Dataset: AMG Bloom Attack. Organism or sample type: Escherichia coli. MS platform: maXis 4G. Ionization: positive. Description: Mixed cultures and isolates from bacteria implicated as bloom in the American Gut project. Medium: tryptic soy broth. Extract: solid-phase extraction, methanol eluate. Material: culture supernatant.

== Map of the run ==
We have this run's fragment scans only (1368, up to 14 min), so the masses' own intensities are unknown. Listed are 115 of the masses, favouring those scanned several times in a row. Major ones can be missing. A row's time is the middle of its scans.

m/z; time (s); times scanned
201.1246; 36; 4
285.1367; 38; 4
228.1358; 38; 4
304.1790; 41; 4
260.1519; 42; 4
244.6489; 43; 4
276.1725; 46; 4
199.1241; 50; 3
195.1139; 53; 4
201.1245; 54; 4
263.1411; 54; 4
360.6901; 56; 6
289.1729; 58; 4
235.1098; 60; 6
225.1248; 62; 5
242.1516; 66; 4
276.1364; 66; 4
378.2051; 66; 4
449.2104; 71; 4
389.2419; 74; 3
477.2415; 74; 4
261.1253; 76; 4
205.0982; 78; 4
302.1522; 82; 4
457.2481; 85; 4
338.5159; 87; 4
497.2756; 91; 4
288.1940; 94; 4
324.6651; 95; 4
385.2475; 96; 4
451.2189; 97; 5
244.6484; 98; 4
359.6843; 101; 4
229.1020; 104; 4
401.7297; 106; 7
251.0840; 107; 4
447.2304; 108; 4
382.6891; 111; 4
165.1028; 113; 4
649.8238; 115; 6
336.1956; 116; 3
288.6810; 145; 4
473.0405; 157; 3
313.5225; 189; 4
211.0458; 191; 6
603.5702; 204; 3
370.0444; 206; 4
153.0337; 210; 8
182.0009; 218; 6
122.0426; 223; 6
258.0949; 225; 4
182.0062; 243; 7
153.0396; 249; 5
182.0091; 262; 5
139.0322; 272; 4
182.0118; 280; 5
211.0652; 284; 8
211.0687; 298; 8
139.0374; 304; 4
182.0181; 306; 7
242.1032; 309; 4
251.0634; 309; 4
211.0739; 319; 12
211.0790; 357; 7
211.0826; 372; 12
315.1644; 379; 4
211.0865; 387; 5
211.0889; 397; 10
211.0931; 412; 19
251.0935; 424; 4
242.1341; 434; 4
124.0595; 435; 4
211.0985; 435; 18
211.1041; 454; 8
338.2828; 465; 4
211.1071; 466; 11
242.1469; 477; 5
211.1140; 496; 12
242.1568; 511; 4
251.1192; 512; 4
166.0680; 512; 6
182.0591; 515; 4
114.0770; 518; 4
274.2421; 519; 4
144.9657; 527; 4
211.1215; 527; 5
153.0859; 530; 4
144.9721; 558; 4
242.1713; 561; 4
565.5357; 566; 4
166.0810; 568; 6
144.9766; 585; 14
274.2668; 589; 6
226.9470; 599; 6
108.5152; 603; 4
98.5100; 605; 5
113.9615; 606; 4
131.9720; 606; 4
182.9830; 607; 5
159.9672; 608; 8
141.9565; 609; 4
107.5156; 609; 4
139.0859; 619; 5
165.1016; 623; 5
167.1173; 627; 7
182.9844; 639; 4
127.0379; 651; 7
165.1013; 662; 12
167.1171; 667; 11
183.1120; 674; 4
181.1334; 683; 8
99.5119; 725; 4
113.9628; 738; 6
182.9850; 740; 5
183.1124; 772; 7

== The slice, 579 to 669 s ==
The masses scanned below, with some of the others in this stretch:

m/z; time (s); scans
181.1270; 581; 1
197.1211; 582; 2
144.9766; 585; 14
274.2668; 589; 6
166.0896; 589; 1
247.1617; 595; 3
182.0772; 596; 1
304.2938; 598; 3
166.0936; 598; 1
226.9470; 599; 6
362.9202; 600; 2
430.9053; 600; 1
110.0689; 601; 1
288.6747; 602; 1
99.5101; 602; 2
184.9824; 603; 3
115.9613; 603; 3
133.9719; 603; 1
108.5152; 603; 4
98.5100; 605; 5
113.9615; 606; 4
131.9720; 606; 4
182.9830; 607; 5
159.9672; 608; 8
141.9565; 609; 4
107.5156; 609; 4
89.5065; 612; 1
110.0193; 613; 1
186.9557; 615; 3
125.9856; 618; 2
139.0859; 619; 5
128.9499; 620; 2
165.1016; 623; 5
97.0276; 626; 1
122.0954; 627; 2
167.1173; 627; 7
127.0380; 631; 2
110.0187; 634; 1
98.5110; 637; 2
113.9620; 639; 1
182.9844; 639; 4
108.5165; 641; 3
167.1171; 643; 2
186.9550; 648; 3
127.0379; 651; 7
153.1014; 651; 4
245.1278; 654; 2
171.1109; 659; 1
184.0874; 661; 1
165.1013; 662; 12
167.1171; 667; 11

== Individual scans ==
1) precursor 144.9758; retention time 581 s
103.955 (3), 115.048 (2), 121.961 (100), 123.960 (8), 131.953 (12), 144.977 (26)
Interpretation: Reads as inorganic or metal-containing ion. (p = 0.80)

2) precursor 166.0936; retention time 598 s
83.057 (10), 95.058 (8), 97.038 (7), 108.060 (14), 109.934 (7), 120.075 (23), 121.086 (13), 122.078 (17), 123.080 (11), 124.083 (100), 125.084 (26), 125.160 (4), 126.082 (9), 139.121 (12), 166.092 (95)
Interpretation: Precursor loses C2H2O to 124.083. By mass alone: 121.086 C5H13O3+. Formula: undetermined. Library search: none.

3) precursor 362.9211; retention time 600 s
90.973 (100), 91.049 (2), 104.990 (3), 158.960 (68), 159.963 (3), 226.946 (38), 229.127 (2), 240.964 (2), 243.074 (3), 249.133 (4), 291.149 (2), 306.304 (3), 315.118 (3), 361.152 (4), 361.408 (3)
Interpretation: Reads as inorganic or metal-containing ion. (p = 0.80)

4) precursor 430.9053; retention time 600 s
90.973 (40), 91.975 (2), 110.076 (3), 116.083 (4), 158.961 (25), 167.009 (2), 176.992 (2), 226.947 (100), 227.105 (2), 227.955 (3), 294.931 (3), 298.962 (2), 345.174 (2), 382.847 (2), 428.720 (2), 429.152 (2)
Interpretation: Reads as inorganic or metal-containing ion. (p = 0.80)

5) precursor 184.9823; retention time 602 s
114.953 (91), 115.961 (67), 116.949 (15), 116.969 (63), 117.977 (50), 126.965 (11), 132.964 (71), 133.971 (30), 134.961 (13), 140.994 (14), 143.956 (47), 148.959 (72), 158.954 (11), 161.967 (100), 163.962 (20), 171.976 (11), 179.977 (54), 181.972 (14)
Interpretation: Reads as inorganic or metal-containing ion. (p = 0.80)

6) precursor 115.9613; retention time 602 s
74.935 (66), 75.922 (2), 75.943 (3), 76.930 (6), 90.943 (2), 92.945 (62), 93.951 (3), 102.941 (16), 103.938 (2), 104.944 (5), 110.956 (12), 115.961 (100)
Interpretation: Reads as inorganic or metal-containing ion. (p = 0.80)

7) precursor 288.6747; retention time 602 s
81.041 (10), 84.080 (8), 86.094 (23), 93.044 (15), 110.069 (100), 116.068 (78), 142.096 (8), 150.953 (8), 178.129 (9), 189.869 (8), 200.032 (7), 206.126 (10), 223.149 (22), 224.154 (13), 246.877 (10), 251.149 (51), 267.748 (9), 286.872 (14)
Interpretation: By mass alone: 84.080 C5H10N+. Formula: undetermined. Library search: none.

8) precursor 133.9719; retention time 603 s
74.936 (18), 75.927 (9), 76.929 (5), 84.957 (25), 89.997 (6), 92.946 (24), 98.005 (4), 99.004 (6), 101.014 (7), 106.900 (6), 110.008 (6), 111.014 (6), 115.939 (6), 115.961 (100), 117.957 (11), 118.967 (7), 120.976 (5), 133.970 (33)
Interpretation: C3H4NOS2+; most likely C3H3NOS2 as [M+H]+. No structure assigned. A better scan would help confirm this. (p = 0.74).
Peaks: m/z 115.961 C3H2NS2+ | m/z 92.946 CHOS2+

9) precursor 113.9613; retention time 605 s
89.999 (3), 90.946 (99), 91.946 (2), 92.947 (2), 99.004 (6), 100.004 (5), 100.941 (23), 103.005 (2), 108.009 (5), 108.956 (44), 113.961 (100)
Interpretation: Reads as inorganic or metal-containing ion. (p = 0.80)

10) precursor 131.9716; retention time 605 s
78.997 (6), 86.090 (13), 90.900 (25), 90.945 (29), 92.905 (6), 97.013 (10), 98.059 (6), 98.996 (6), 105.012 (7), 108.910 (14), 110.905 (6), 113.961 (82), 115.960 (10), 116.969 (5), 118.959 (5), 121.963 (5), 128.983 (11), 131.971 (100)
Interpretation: Reads as inorganic or metal-containing ion. A better scan would help confirm this. (p = 0.77)

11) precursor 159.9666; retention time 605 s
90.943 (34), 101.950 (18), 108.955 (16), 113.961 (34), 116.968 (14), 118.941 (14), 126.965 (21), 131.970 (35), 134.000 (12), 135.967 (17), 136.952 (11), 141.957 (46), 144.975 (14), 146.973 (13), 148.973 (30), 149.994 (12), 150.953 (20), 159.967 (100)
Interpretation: Precursor loses CO to 131.970, CH2O2 to 113.961. Formula: undetermined. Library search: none.

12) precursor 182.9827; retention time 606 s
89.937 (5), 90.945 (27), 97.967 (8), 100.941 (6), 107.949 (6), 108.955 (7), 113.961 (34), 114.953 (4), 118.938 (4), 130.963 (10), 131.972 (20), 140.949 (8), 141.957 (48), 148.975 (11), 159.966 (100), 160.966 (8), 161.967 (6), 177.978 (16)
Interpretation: Reads as inorganic or metal-containing ion. (p = 0.80)

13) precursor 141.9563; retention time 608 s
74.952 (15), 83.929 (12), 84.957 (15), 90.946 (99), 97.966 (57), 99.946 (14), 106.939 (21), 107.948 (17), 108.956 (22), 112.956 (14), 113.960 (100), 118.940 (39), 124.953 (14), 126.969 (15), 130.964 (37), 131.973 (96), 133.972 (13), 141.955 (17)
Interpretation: Reads as inorganic or metal-containing ion. (p = 0.80)

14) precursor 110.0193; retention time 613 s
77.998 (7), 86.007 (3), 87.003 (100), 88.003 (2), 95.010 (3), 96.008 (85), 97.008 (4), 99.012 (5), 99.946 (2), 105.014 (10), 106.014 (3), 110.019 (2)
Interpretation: Reads as inorganic or metal-containing ion. (p = 0.81)

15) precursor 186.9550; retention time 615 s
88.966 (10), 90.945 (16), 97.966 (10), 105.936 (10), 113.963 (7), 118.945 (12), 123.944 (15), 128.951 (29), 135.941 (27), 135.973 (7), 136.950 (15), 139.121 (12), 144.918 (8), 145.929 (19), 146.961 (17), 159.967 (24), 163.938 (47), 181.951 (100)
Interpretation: Reads as inorganic or metal-containing ion. (p = 0.80)

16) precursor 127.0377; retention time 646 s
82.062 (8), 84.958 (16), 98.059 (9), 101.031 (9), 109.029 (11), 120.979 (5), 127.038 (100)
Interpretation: The ion is C6H7O3+. A better scan would help confirm this.

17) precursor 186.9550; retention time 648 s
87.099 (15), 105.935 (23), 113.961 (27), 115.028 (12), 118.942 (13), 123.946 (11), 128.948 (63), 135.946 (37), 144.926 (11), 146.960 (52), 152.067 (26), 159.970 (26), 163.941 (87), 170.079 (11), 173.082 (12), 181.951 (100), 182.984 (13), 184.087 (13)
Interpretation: Best ion formula, uncertain: C4H5Cl2O4+. A better scan would help confirm this. Much of the strong signal is not assigned to this ion.

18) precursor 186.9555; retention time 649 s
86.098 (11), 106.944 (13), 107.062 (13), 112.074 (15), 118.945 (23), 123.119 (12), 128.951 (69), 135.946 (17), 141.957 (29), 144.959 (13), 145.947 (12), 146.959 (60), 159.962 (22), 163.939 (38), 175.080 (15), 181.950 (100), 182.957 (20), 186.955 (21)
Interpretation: Formula: undetermined. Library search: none.

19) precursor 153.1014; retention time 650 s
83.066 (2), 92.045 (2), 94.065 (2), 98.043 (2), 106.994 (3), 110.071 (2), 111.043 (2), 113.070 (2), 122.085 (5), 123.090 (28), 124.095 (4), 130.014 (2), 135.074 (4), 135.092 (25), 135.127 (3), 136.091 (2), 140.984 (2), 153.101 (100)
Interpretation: C8H13N2O+; most likely C8H12N2O as [M+H]+. No structure assigned. A better scan would help confirm this. (p = 0.80).
Peaks: m/z 153.101 C8H13N2O+ (precursor) | m/z 135.092 C8H11N2+ | m/z 123.090 C7H11N2+ | m/z 113.070 C5H9N2O+ | m/z 94.065 C6H8N+

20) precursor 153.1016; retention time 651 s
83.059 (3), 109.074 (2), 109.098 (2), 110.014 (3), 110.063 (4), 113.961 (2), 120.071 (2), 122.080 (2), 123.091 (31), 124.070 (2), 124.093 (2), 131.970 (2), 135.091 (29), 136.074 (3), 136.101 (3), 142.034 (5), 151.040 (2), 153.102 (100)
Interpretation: C8H13N2O+; most likely C8H12N2O as [M+H]+. No structure assigned. A better scan would help confirm this. (p = 0.90).
Peaks: m/z 153.102 C8H13N2O+ (precursor) | m/z 136.074 C8H10NO+ | m/z 135.091 C8H11N2+ | m/z 123.091 C7H11N2+ | m/z 83.059 C4H7N2+

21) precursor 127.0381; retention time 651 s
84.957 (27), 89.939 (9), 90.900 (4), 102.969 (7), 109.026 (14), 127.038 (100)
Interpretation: Best ion formula, uncertain: C6H7O3+. A better scan would help confirm this.

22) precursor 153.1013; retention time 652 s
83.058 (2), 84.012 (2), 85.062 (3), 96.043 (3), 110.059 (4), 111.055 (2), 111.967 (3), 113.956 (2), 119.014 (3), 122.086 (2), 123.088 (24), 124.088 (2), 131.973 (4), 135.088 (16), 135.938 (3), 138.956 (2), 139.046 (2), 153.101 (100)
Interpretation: The ion is C8H13N2O+. A better scan would help confirm this.

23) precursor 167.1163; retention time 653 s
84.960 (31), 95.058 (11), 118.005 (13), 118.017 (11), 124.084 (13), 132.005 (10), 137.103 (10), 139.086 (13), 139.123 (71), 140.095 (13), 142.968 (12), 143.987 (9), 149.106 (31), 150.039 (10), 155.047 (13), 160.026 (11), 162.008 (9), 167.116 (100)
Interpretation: Best ion formula, uncertain: C9H15N2O+. A better scan would help confirm this.

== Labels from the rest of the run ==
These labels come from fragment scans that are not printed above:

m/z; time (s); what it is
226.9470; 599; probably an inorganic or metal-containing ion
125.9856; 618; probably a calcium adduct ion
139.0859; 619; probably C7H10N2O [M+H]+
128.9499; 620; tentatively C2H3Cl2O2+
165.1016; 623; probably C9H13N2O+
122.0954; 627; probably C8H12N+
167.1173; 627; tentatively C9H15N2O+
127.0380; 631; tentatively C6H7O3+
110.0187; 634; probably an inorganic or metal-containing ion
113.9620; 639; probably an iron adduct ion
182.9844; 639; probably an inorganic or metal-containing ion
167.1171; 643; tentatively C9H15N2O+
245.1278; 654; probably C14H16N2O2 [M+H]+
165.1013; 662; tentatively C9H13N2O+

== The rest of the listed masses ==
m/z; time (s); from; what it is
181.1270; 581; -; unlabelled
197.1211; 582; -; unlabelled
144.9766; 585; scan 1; probably an inorganic or metal-containing ion
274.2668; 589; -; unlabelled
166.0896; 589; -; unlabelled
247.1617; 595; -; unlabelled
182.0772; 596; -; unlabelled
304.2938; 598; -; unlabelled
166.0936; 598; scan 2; unlabelled
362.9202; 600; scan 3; probably an inorganic or metal-containing ion
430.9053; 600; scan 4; probably an inorganic or metal-containing ion
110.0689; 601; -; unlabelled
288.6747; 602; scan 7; unlabelled
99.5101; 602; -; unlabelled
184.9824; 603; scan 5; probably an inorganic or metal-containing ion
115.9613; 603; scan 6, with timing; probably [M+H-H2O]+ of the molecule that gives 133.9719 (C3H3NOS2)
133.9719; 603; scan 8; probably C3H3NOS2 [M+H]+
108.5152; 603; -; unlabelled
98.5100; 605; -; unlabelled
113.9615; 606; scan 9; probably an inorganic or metal-containing ion
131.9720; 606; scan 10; probably an inorganic or metal-containing ion
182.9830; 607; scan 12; probably an inorganic or metal-containing ion
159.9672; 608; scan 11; unlabelled
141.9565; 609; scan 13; probably an inorganic or metal-containing ion
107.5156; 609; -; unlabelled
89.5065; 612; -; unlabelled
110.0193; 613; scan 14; probably an inorganic or metal-containing ion
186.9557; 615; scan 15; probably an inorganic or metal-containing ion
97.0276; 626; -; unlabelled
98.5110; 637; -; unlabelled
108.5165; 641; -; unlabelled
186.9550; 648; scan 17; tentatively C4H5Cl2O4+ (the spectrum may be mixed)
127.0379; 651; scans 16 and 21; probably C6H7O3+
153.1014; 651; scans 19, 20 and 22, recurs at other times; probably C8H12N2O [M+H]+ (perhaps background, or a peak's tail)
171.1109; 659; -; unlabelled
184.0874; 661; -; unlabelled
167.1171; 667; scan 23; tentatively C9H15N2O+

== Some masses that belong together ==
- At 603 s, 2 masses probably come from one molecule, C3H3NOS2: 133.9719 [M+H]+ and 115.9613 [M+H-H2O]+.